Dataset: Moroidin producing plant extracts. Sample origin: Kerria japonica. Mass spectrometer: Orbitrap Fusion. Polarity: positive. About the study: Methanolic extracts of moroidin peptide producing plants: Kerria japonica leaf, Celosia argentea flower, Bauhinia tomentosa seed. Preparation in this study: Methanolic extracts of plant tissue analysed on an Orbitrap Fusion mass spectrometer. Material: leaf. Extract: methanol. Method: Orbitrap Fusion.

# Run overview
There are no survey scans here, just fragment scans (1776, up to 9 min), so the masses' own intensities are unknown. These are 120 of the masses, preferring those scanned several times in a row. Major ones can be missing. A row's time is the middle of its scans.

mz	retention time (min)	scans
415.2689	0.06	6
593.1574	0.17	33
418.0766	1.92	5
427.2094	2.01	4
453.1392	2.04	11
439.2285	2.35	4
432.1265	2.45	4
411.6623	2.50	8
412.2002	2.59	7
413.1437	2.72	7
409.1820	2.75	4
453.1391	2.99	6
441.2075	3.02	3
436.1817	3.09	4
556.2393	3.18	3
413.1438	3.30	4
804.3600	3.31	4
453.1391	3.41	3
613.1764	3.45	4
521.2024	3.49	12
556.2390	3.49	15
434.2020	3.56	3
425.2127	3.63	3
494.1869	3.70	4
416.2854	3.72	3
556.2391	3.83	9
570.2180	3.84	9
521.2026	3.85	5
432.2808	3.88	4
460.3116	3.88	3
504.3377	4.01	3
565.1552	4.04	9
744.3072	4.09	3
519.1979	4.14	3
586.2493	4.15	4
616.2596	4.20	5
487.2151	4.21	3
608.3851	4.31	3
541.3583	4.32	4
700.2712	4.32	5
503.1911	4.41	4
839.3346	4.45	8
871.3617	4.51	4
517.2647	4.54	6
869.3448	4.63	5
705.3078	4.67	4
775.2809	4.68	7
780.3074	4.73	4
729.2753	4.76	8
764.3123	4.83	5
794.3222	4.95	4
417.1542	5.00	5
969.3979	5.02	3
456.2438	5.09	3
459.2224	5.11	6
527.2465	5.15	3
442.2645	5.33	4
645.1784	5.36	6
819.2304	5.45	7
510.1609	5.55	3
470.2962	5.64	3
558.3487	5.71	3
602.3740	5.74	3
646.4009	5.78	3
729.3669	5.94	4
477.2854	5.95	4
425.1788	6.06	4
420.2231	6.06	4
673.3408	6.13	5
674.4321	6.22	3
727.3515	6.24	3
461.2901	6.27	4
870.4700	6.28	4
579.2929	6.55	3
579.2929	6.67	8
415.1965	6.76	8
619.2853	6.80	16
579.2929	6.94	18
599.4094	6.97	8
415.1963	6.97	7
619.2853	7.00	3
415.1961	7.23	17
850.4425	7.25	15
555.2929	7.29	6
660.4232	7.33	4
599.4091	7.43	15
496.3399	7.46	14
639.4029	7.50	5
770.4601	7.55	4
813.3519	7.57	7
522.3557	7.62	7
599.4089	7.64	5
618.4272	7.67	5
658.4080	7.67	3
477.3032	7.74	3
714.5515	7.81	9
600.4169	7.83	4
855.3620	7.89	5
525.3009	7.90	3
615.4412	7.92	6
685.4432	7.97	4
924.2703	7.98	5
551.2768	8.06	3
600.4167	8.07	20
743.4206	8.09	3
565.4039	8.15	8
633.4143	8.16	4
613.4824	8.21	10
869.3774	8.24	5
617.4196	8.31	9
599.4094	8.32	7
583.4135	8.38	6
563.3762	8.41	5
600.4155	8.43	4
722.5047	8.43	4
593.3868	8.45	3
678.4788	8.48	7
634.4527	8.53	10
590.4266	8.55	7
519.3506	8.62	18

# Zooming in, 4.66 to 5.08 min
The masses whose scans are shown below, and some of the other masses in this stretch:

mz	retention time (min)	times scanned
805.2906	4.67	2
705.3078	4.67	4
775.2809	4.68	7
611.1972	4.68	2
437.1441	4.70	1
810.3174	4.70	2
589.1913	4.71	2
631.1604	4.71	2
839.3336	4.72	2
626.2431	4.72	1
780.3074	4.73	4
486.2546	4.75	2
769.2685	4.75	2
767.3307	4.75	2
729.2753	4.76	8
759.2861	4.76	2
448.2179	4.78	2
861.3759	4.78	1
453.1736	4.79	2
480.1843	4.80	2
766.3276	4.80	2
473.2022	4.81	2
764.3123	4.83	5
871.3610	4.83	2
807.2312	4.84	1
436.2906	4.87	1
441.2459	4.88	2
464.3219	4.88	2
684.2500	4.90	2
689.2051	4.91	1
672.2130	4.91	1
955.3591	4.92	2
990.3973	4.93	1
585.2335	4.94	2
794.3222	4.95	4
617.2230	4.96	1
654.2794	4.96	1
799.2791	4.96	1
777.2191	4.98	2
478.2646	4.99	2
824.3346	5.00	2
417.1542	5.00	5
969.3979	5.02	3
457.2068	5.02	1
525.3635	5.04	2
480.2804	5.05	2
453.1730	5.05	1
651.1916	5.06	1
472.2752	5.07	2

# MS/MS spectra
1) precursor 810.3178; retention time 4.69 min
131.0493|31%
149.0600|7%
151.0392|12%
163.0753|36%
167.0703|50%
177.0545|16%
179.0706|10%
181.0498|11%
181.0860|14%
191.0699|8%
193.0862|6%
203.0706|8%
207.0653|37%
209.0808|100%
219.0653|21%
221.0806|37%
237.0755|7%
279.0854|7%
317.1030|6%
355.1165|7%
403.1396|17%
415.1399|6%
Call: Ion C38H52NO18+, likely [M+NH4]+ of C38H48O18; structure open. Confidence 0.98. Class: Lignan glycosides.
Assigned peaks:
131.0493 C9H7O+
149.0600 C9H9O2+
151.0392 C8H7O3+
163.0753 C10H11O2+
167.0703 C9H11O3+
177.0545 C10H9O3+
179.0706 C10H11O3+
181.0498 C9H9O4+
181.0860 C10H13O3+
191.0699 C11H11O3+
193.0862 C11H13O3+
203.0706 C12H11O3+
207.0653 C11H11O4+
209.0808 C11H13O4+
219.0653 C12H11O4+
221.0806 C12H13O4+
237.0755 C12H13O5+
317.1030 C17H17O6+
403.1396 C21H23O8+
415.1399 C22H23O8+

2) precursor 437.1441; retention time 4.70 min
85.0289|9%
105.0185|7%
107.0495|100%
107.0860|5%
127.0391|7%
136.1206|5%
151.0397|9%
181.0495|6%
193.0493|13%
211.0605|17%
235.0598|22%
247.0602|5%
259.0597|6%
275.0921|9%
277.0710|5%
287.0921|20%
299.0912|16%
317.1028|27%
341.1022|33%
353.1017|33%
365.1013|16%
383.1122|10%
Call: Likely Nothofagin, O=C(CCc1ccc(O)cc1)c1c(O)cc(O)c(C2OC(CO)C(O)C(O)C2O)c1O or a close isomer (C21H24O10, [M+H]+). Confidence 0.73. Class: Linear 1,3-diarylpropanoids.
Assigned peaks:
85.0289 C4H5O2+
105.0185 C3H5O4+
107.0495 C7H7O+
107.0860 C8H11+
127.0391 C6H7O3+
151.0397 C8H7O3+
181.0495 C9H9O4+
193.0493 C10H9O4+
211.0605 C10H11O5+
235.0598 C12H11O5+
247.0602 C13H11O5+
259.0597 C14H11O5+
275.0921 C15H15O5+
277.0710 C14H13O6+
287.0921 C16H15O5+
299.0912 C17H15O5+
317.1028 C17H17O6+
341.1022 C19H17O6+
353.1017 C20H17O6+
365.1013 C21H17O6+
383.1122 C21H19O7+ (3 H2O lost)
Chance of each structure for C21H24O10 [M+H]+:
Nothofagin, O=C(CCc1ccc(O)cc1)c1c(O)cc(O)c(C2OC(CO)C(O)C(O)C2O)c1O: 0.46
Phloridzin, O=C(CCc1ccc(O)cc1)c1c(O)cc(O)cc1OC1OC(CO)C(O)C(O)C1O: 0.03
not listed: 0.51

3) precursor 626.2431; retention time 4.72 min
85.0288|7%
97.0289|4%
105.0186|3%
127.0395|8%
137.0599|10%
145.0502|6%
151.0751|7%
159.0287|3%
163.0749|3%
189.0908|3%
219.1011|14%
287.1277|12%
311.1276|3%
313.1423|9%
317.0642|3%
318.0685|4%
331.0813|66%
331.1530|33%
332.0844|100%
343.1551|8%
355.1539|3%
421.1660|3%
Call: Fragments with one fitting formula: 137.0599 C8H9O2+, 127.0395 C6H7O3+, 85.0288 C4H5O2+.

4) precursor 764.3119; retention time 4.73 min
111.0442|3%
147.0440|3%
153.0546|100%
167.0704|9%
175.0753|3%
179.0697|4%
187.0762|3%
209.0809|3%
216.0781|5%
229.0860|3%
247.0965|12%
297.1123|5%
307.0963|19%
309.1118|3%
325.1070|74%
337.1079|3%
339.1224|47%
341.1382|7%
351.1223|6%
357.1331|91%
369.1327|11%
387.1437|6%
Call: [M+NH4]+ of C37H46O16; a weak lead is COc1cc(C(O)C(CO)Oc2c(OC)cc(C3Oc4c(OC)cc(C=CCO)cc4C3COC3OC(CO)C(O)C(O)C3O)cc2OC)ccc1O or something close to it. Confidence 0.50. Class: 2-arylbenzofuran flavonoids.
Assigned peaks:
153.0546 C8H9O3+
167.0704 C9H11O3+
247.0965 C14H15O4+
297.1123 C18H17O4+
307.0963 C19H15O4+
325.1070 C19H17O5+
339.1224 C20H19O5+
341.1382 C20H21O5+
351.1223 C21H19O5+
357.1331 C20H21O6+
369.1327 C21H21O6+
387.1437 C21H23O7+
Chance of each structure for C37H46O16 [M+NH4]+:
COc1cc(C(O)C(CO)Oc2c(OC)cc(C3Oc4c(OC)cc(C=CCO)cc4C3COC3OC(CO)C(O)C(O)C3O)cc2OC)ccc1O: 0.13
COc1cc(C(O)C(CO)Oc2c(OC)cc(C3Oc4c(OC)cc(C=CCO)cc4C3CO)cc2OC)ccc1OC1OC(CO)C(O)C(O)C1O (in silico): 0.03
not listed: 0.84

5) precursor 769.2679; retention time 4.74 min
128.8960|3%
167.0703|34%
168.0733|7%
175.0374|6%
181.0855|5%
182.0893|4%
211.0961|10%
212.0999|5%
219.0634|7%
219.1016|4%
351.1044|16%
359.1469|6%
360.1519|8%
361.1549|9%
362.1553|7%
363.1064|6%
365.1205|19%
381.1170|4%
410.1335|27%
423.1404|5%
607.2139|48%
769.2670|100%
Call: Elutes with scan 4, and together they fit one molecule, C37H46O16, as [M+NH4]+ there and [M+Na]+ here. That would make the ion C37H46NaO16+.
Assigned peaks:
167.0703 C9H11O3+
175.0374 C8H8NaO3+
181.0855 C10H13O3+
211.0961 C11H15O4+
219.0634 C10H12NaO4+
219.1016 C13H15O3+
351.1044 C15H20NaO8+
359.1469 C18H24NaO6+
360.1519 C27H20O+•
363.1064 C16H20NaO8+
365.1205 C16H22NaO8+
381.1170 C16H22NaO9+
410.1335 C21H23NaO7+•
607.2139 C31H36NaO11+
769.2670 C37H46NaO16+ (precursor)

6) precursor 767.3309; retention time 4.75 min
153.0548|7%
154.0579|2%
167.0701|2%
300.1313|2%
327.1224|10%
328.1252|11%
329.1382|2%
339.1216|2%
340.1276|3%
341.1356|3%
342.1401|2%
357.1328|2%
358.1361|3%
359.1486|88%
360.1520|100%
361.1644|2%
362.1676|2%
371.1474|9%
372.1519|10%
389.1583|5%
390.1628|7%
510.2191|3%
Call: Ion C37H52NO16+, likely [M+NH4]+ of C37H48O16; structure open. What was isolated is the M+1 isotope of that ion. Confidence 0.86.

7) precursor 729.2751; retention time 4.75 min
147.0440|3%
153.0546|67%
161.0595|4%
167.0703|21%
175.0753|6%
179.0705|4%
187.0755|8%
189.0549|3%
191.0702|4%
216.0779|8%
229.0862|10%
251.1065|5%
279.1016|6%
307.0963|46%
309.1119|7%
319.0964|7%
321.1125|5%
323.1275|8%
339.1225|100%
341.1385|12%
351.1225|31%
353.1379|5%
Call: Comes out with scan 4, and together they fit one molecule, C37H46O16, as [M+NH4]+ there and [M+H-H2O]+ here. That would make the ion C37H45O15+.
Assigned peaks:
153.0546 C8H9O3+
161.0595 C10H9O2+
167.0703 C9H11O3+
175.0753 C11H11O2+
179.0705 C10H11O3+
187.0755 C12H11O2+
229.0862 C14H13O3+
251.1065 C17H15O2+
279.1016 C18H15O3+
307.0963 C19H15O4+
309.1119 C19H17O4+
319.0964 C20H15O4+
321.1125 C20H17O4+
323.1275 C20H19O4+
339.1225 C20H19O5+
341.1385 C20H21O5+
351.1225 C21H19O5+
353.1379 C21H21O5+

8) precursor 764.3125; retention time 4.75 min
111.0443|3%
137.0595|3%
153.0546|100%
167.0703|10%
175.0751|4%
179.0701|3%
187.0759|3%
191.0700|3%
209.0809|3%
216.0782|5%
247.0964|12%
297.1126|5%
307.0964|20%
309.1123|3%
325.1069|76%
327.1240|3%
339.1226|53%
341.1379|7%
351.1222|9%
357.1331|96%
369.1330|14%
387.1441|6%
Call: [M+NH4]+ of C37H46O16; a weak lead is COc1cc(C(O)C(CO)Oc2c(OC)cc(C3Oc4c(OC)cc(C=CCO)cc4C3COC3OC(CO)C(O)C(O)C3O)cc2OC)ccc1O or something close to it. Confidence 0.50. Class: 2-arylbenzofuran flavonoids.
Assigned peaks:
153.0546 C8H9O3+
167.0703 C9H11O3+
175.0751 C11H11O2+
247.0964 C14H15O4+
297.1126 C18H17O4+
307.0964 C19H15O4+
325.1069 C19H17O5+
339.1226 C20H19O5+
341.1379 C20H21O5+
351.1222 C21H19O5+
357.1331 C20H21O6+
369.1330 C21H21O6+
387.1441 C21H23O7+
Chance of each structure for C37H46O16 [M+NH4]+:
COc1cc(C(O)C(CO)Oc2c(OC)cc(C3Oc4c(OC)cc(C=CCO)cc4C3COC3OC(CO)C(O)C(O)C3O)cc2OC)ccc1O: 0.13
COc1cc(C(O)C(CO)Oc2c(OC)cc(C3Oc4c(OC)cc(C=CCO)cc4C3CO)cc2OC)ccc1OC1OC(CO)C(O)C(O)C1O (in silico): 0.03
not listed: 0.84

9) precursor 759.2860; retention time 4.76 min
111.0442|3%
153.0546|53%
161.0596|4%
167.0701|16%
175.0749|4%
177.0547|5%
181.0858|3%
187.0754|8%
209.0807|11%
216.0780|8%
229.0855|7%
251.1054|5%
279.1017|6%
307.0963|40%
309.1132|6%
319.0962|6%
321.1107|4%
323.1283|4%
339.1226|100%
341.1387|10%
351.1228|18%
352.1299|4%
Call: Best ion formula, uncertain: C38H47O16+. Confidence 0.81.
Assigned peaks:
153.0546 C8H9O3+
161.0596 C10H9O2+
167.0701 C9H11O3+
177.0547 C10H9O3+
187.0754 C12H11O2+
209.0807 C11H13O4+
229.0855 C14H13O3+
279.1017 C18H15O3+
307.0963 C19H15O4+
309.1132 C19H17O4+
319.0962 C20H15O4+
339.1226 C20H19O5+
341.1387 C20H21O5+
351.1228 C21H19O5+

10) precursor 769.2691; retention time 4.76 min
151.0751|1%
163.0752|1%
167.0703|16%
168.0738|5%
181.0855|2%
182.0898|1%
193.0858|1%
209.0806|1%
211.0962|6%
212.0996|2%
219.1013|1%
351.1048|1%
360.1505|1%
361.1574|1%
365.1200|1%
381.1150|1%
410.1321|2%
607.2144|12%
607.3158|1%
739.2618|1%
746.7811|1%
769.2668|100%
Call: Appears at about the same time as scan 4, and together they fit one molecule, C37H46O16, as [M+NH4]+ there and [M+Na]+ here. The ion is then C37H46NaO16+.
Assigned peaks:
167.0703 C9H11O3+
181.0855 C10H13O3+
193.0858 C11H13O3+
209.0806 C11H13O4+
211.0962 C11H15O4+
219.1013 C13H15O3+
351.1048 C15H20NaO8+
361.1574 C25H22NaO+
365.1200 C16H22NaO8+
381.1150 C16H22NaO9+
607.2144 C31H36NaO11+
769.2668 C37H46NaO16+ (precursor)

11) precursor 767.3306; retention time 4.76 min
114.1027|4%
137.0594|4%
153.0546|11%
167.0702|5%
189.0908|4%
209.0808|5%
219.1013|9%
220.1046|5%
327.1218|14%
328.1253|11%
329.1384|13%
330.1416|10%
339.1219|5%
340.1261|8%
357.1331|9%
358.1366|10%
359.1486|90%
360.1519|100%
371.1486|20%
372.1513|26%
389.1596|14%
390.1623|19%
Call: Ion C37H52NO16+, likely [M+NH4]+ of C37H48O16; structure open. What was isolated is the M+1 isotope of that ion. Confidence 0.85.

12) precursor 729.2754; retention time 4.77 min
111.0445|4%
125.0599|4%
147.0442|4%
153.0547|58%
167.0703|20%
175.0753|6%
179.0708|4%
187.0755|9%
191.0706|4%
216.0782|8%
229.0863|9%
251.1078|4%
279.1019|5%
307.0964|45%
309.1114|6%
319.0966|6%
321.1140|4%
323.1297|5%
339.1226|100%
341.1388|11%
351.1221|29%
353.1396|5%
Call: Elutes with scan 4, and together they fit one molecule, C37H46O16, as [M+NH4]+ there and [M+H-H2O]+ here. So this ion is probably C37H45O15+.
Assigned peaks:
147.0442 C9H7O2+
153.0547 C8H9O3+
167.0703 C9H11O3+
175.0753 C11H11O2+
187.0755 C12H11O2+
191.0706 C11H11O3+
229.0863 C14H13O3+
251.1078 C17H15O2+
279.1019 C18H15O3+
307.0964 C19H15O4+
319.0966 C20H15O4+
339.1226 C20H19O5+
341.1388 C20H21O5+
351.1221 C21H19O5+
353.1396 C21H21O5+

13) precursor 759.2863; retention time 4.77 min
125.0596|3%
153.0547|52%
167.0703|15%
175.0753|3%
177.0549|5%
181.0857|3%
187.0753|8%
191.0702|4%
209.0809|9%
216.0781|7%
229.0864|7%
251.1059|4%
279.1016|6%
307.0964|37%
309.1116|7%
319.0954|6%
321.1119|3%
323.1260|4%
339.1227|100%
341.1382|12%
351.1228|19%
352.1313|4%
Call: Best ion formula, uncertain: C38H47O16+. Confidence 0.81.
Assigned peaks:
153.0547 C8H9O3+
167.0703 C9H11O3+
177.0549 C10H9O3+
187.0753 C12H11O2+
209.0809 C11H13O4+
229.0864 C14H13O3+
279.1016 C18H15O3+
307.0964 C19H15O4+
309.1116 C19H17O4+
339.1227 C20H19O5+
341.1382 C20H21O5+
351.1228 C21H19O5+

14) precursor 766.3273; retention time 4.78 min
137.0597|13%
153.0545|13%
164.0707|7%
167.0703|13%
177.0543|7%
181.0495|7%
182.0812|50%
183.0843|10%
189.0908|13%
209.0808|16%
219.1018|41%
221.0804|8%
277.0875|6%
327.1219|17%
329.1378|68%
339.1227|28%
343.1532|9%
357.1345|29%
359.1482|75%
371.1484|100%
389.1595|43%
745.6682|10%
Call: Ion formula C37H52NO16+; adduct and structure open. Confidence 0.97.
Assigned peaks:
137.0597 C8H9O2+
153.0545 C8H9O3+
164.0707 C9H10NO2+
167.0703 C9H11O3+
177.0543 C10H9O3+
181.0495 C9H9O4+
182.0812 C9H12NO3+
189.0908 C12H13O2+
209.0808 C11H13O4+
219.1018 C13H15O3+
221.0804 C12H13O4+
329.1378 C19H21O5+
339.1227 C20H19O5+
357.1345 C20H21O6+
371.1484 C21H23O6+
389.1595 C21H25O7+

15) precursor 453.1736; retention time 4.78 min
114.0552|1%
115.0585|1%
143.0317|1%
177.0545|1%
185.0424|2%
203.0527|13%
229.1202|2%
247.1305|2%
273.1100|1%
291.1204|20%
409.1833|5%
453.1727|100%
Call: Ion C20H30NaO10+, likely [M+Na]+ of C20H30O10; structure open. Confidence 0.99.
Assigned peaks:
177.0545 C10H9O3+
185.0424 C6H10NaO5+
203.0527 C6H12NaO6+
229.1202 C13H18NaO2+
247.1305 C13H20NaO3+
273.1100 C14H18NaO4+
291.1204 C14H20NaO5+
409.1833 C19H30NaO8+ (CO2 lost)
453.1727 C20H30NaO10+ (precursor)

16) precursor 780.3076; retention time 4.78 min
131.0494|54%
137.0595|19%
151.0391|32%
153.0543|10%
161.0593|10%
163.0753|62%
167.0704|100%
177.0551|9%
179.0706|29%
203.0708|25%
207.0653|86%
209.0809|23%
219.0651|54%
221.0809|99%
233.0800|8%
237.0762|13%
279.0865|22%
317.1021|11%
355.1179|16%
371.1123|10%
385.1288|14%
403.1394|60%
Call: Ion C37H50NO17+, likely [M+NH4]+ of C37H46O17; structure open. Confidence 0.99. Class: Lignan glycosides.
Assigned peaks:
131.0494 C9H7O+
137.0595 C8H9O2+
151.0391 C8H7O3+
153.0543 C8H9O3+
161.0593 C10H9O2+
163.0753 C10H11O2+
167.0704 C9H11O3+
177.0551 C10H9O3+
179.0706 C10H11O3+
203.0708 C12H11O3+
207.0653 C11H11O4+
209.0809 C11H13O4+
219.0651 C12H11O4+
221.0809 C12H13O4+
237.0762 C12H13O5+
279.0865 C14H15O6+
317.1021 C17H17O6+
355.1179 C20H19O6+
371.1123 C20H19O7+
385.1288 C21H21O7+
403.1394 C21H23O8+

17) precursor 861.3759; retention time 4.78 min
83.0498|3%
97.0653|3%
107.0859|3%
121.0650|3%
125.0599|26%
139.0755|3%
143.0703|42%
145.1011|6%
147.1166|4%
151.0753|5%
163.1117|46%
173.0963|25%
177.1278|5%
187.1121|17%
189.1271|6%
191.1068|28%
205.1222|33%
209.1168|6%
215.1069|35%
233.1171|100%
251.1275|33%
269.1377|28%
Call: Best ion formula, uncertain: C40H61O20+. Confidence 0.71.
Assigned peaks:
125.0599 C7H9O2+
143.0703 C7H11O3+
145.1011 C11H13+
147.1166 C11H15+
151.0753 C9H11O2+
163.1117 C11H15O+
173.0963 C12H13O+
177.1278 C12H17O+
187.1121 C13H15O+
189.1271 C13H17O+
191.1068 C12H15O2+
205.1222 C13H17O2+
209.1168 C12H17O3+
215.1069 C14H15O2+
233.1171 C14H17O3+
251.1275 C14H19O4+
269.1377 C14H21O5+
Chance of each structure for C20H30O10 [2M+H]+:
CC(C=CC(=O)O)=CC=CCC(OC1OC(CO)C(O)C(O)C1O)C(C)CC(=O)O: 0.16
not listed: 0.84

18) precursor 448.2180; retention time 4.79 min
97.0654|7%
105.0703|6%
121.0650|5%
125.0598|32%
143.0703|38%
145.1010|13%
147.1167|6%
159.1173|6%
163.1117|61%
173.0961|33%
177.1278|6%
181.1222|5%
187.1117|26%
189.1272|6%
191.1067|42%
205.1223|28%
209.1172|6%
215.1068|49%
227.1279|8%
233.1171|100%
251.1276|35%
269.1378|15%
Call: Comes out with scan 15, and together they fit one molecule, C20H30O10, as [M+Na]+ there and [M+NH4]+ here. So this ion is probably C20H34NO10+.
Assigned peaks:
97.0654 C6H9O+
105.0703 C8H9+
121.0650 C8H9O+
125.0598 C7H9O2+
143.0703 C7H11O3+
145.1010 C11H13+
147.1167 C11H15+
159.1173 C12H15+
163.1117 C11H15O+
173.0961 C12H13O+
177.1278 C12H17O+
181.1222 C11H17O2+
187.1117 C13H15O+
189.1272 C13H17O+
191.1067 C12H15O2+
205.1223 C13H17O2+
209.1172 C12H17O3+
215.1068 C14H15O2+
227.1279 C12H19O4+
233.1171 C14H17O3+
251.1276 C14H19O4+
269.1378 C14H21O5+
Chance of each structure for C20H30O10 [M+NH4]+:
CC(C=CC(=O)O)=CC=CCC(OC1OC(CO)C(O)C(O)C1O)C(C)CC(=O)O: 0.41
not listed: 0.59

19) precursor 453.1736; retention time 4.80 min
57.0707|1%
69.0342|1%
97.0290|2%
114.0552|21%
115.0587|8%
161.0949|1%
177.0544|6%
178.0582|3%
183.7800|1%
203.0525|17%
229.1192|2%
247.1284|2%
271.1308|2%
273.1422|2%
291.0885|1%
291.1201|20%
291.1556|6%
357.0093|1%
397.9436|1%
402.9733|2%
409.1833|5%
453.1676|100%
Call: Losses from the precursor: CO2 to 409.1833, C6H10O5 to 291.1201. Fragments with one fitting formula: 114.0552 C5H8NO2+.

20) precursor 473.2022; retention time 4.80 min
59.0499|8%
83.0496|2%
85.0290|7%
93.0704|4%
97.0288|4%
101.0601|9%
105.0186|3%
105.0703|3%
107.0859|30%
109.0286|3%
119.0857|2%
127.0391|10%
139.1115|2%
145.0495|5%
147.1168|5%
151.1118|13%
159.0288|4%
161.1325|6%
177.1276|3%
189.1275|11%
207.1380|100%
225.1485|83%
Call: Ion formula C22H33O11+; adduct and structure open. Confidence 0.96.
Assigned peaks:
59.0499 C3H7O+
85.0290 C4H5O2+
101.0601 C5H9O2+
107.0859 C8H11+
127.0391 C6H7O3+
145.0495 C6H9O4+
147.1168 C11H15+
151.1118 C10H15O+
161.1325 C12H17+
189.1275 C13H17O+
207.1380 C13H19O2+
225.1485 C13H21O3+

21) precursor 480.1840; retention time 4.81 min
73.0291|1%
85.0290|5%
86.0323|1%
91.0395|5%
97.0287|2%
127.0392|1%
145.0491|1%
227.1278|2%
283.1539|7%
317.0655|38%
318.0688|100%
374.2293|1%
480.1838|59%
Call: No confident match or formula.

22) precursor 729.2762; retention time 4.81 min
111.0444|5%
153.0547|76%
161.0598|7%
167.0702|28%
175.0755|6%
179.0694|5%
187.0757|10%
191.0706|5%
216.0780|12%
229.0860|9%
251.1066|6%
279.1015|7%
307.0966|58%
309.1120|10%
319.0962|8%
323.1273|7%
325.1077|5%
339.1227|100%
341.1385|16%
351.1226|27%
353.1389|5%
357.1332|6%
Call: Appears at about the same time as scan 4, and together they fit one molecule, C37H46O16, as [M+NH4]+ there and [M+H-H2O]+ here. The ion is then C37H45O15+.
Assigned peaks:
111.0444 C6H7O2+
153.0547 C8H9O3+
161.0598 C10H9O2+
167.0702 C9H11O3+
175.0755 C11H11O2+
187.0757 C12H11O2+
191.0706 C11H11O3+
216.0780 C13H12O3+•
229.0860 C14H13O3+
251.1066 C17H15O2+
279.1015 C18H15O3+
307.0966 C19H15O4+
309.1120 C19H17O4+
319.0962 C20H15O4+
323.1273 C20H19O4+
325.1077 C19H17O5+
339.1227 C20H19O5+
341.1385 C20H21O5+
351.1226 C21H19O5+
353.1389 C21H21O5+
357.1332 C20H21O6+

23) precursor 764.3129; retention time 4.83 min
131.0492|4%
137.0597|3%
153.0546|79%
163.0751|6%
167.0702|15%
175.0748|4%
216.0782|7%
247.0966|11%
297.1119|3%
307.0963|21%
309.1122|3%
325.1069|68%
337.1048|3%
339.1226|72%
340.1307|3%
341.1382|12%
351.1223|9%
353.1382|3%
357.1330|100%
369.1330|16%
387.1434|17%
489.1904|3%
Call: Ion C37H50NO16+, likely [M+NH4]+ of C37H46O16; structure open. Confidence 0.98. Class: 2-arylbenzofuran flavonoids.
Assigned peaks:
153.0546 C8H9O3+
163.0751 C10H11O2+
167.0702 C9H11O3+
247.0966 C14H15O4+
307.0963 C19H15O4+
325.1069 C19H17O5+
339.1226 C20H19O5+
341.1382 C20H21O5+
351.1223 C21H19O5+
357.1330 C20H21O6+
369.1330 C21H21O6+
387.1434 C21H23O7+
Chance of each structure for C37H46O16 [M+NH4]+:
COc1cc(C(O)C(CO)Oc2c(OC)cc(C3Oc4c(OC)cc(C=CCO)cc4C3COC3OC(CO)C(O)C(O)C3O)cc2OC)ccc1O: 0.13
COc1cc(C(O)C(CO)Oc2c(OC)cc(C3Oc4c(OC)cc(C=CCO)cc4C3CO)cc2OC)ccc1OC1OC(CO)C(O)C(O)C1O (in silico): 0.03
not listed: 0.84

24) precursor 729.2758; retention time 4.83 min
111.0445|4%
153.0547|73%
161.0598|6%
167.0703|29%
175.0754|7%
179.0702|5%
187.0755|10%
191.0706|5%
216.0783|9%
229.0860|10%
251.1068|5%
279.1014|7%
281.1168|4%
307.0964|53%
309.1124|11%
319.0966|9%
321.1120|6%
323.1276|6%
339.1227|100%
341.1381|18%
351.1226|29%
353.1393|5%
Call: Elutes with scan 4, and together they fit one molecule, C37H46O16, as [M+NH4]+ there and [M+H-H2O]+ here. So this ion is probably C37H45O15+.
Assigned peaks:
153.0547 C8H9O3+
161.0598 C10H9O2+
167.0703 C9H11O3+
175.0754 C11H11O2+
179.0702 C10H11O3+
187.0755 C12H11O2+
191.0706 C11H11O3+
229.0860 C14H13O3+
251.1068 C17H15O2+
279.1014 C18H15O3+
281.1168 C18H17O3+
307.0964 C19H15O4+
309.1124 C19H17O4+
319.0966 C20H15O4+
321.1120 C20H17O4+
323.1276 C20H19O4+
339.1227 C20H19O5+
341.1381 C20H21O5+
351.1226 C21H19O5+
353.1393 C21H21O5+

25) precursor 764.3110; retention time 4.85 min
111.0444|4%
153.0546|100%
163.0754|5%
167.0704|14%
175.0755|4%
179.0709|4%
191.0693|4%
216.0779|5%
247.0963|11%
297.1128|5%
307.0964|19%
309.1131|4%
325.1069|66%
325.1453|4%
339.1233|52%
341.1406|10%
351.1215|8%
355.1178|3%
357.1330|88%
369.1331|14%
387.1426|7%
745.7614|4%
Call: Ion C37H50NO16+, likely [M+NH4]+ of C37H46O16; structure open. Confidence 0.98. Class: 2-arylbenzofuran flavonoids.
Assigned peaks:
153.0546 C8H9O3+
163.0754 C10H11O2+
167.0704 C9H11O3+
175.0755 C11H11O2+
179.0709 C10H11O3+
247.0963 C14H15O4+
297.1128 C18H17O4+
307.0964 C19H15O4+
309.1131 C19H17O4+
325.1069 C19H17O5+
339.1233 C20H19O5+
357.1330 C20H21O6+
369.1331 C21H21O6+
Chance of each structure for C37H46O16 [M+NH4]+:
COc1cc(C(O)C(CO)Oc2c(OC)cc(C3Oc4c(OC)cc(C=CCO)cc4C3COC3OC(CO)C(O)C(O)C3O)cc2OC)ccc1O: 0.13
COc1cc(C(O)C(CO)Oc2c(OC)cc(C3Oc4c(OC)cc(C=CCO)cc4C3CO)cc2OC)ccc1OC1OC(CO)C(O)C(O)C1O (in silico): 0.03
not listed: 0.84

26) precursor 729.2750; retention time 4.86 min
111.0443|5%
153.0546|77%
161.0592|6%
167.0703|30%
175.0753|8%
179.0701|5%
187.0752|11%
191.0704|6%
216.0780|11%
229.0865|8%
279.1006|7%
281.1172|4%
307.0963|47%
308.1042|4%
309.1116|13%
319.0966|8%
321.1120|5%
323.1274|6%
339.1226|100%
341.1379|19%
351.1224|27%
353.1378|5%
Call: Appears at about the same time as scan 4, and the two masses fit one molecule, C37H46O16, as [M+NH4]+ there and [M+H-H2O]+ here. So this ion is probably C37H45O15+.
Assigned peaks:
111.0443 C6H7O2+
153.0546 C8H9O3+
161.0592 C10H9O2+
167.0703 C9H11O3+
175.0753 C11H11O2+
179.0701 C10H11O3+
187.0752 C12H11O2+
191.0704 C11H11O3+
216.0780 C13H12O3+•
229.0865 C14H13O3+
281.1172 C18H17O3+
307.0963 C19H15O4+
309.1116 C19H17O4+
319.0966 C20H15O4+
321.1120 C20H17O4+
323.1274 C20H19O4+
339.1226 C20H19O5+
341.1379 C20H21O5+
351.1224 C21H19O5+
353.1378 C21H21O5+

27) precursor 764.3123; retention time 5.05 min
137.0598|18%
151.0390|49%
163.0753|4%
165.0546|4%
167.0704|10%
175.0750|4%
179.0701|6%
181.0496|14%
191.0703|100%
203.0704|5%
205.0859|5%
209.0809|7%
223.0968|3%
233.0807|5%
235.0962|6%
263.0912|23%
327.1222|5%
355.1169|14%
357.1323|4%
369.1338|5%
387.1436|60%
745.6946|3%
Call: [M+NH4]+ of C37H46O16; a weak lead is COc1cc(C2OC(c3cc(OC)c(OC(CO)C(O)c4ccc(OC5OC(CO)C(O)C(O)C5O)c(OC)c4)c(OC)c3)C3COCC23)ccc1O or something close to it. Confidence 0.52. Class: Lignan glycosides.
Assigned peaks:
137.0598 C8H9O2+
151.0390 C8H7O3+
163.0753 C10H11O2+
167.0704 C9H11O3+
179.0701 C10H11O3+
181.0496 C9H9O4+
191.0703 C11H11O3+
203.0704 C12H11O3+
205.0859 C12H13O3+
209.0809 C11H13O4+
233.0807 C13H13O4+
235.0962 C13H15O4+
263.0912 C14H15O5+
327.1222 C19H19O5+
355.1169 C20H19O6+
369.1338 C21H21O6+
387.1436 C21H23O7+

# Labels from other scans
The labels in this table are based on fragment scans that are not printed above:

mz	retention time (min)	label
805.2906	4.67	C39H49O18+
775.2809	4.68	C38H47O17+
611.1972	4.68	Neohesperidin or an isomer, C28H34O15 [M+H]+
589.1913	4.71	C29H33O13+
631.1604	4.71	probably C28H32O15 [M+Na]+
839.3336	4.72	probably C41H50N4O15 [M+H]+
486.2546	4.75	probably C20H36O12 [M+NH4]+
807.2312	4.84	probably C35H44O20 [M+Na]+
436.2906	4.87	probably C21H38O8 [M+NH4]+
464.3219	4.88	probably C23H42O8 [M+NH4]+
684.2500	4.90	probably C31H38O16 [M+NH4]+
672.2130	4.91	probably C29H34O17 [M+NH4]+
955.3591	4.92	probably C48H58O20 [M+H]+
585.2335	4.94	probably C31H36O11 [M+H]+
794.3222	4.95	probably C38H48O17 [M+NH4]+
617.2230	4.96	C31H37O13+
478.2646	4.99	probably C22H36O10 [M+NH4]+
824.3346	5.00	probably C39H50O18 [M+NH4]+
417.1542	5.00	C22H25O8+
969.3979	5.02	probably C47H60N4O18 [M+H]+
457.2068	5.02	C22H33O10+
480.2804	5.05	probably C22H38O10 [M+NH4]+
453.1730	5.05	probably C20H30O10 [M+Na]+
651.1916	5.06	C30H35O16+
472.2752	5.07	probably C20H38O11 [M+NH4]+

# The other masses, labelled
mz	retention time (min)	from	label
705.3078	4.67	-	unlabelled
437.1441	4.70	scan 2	likely Nothofagin or an isomer, C21H24O10 [M+H]+
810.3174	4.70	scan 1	probably C38H48O18 [M+NH4]+
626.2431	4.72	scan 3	unlabelled
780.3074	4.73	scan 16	probably C37H46O17 [M+NH4]+
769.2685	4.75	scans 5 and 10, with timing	probably [M+Na]+ of the molecule that gives 764.3123 (C37H46O16)
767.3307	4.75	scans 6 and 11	perhaps an isotope peak of C37H52NO16+
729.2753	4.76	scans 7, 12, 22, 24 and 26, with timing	probably [M+H-H2O]+ of the molecule that gives 764.3123 (C37H46O16)
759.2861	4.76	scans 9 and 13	tentatively C38H47O16+
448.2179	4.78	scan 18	probably C20H30O10 [M+NH4]+
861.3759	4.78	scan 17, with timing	probably [2M+H]+ of the molecule that gives 448.2179 (C20H30O10)
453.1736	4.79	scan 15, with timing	probably [M+Na]+ of the molecule that gives 448.2179 (C20H30O10)
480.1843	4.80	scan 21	unlabelled
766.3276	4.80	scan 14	C37H52NO16+
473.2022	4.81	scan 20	C22H33O11+
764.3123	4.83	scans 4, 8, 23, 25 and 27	tentatively COc1cc(C(O)C(CO)Oc2c(OC)cc(C3Oc4c(OC)cc(C=CCO)cc4C3COC3OC(CO)C(O)C(O)C3O)cc2OC)ccc1O or an isomer, C37H46O16 [M+NH4]+
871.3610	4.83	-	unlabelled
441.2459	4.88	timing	probably [M+Na]+ of the molecule that gives 436.2906 (C21H38O8)
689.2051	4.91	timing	probably [M+Na]+ of the molecule that gives 684.2500 (C31H38O16)
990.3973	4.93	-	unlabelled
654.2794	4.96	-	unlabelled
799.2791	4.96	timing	probably [M+Na]+ of the molecule that gives 794.3222 (C38H48O17)
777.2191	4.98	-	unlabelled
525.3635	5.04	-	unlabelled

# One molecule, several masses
- At 4.78 min, 3 masses probably come from one molecule, C20H30O10: 448.2179 [M+NH4]+, 453.1736 [M+Na]+ and 861.3759 [2M+H]+.
- At 4.83 min, 3 masses probably come from one molecule, tentatively COc1cc(C(O)C(CO)Oc2c(OC)cc(C3Oc4c(OC)cc(C=CCO)cc4C3COC3OC(CO)C(O)C(O)C3O)cc2OC)ccc1O or an isomer (C37H46O16): 764.3123 [M+NH4]+, 769.2685 [M+Na]+ and 729.2753 [M+H-H2O]+.
- At 4.87 min, 2 masses probably come from one molecule, C21H38O8: 436.2906 [M+NH4]+ and 441.2459 [M+Na]+.
- At 4.90 min, 2 masses probably come from one molecule, C31H38O16: 684.2500 [M+NH4]+ and 689.2051 [M+Na]+.
- At 4.95 min, 2 masses probably come from one molecule, C38H48O17: 794.3222 [M+NH4]+ and 799.2791 [M+Na]+.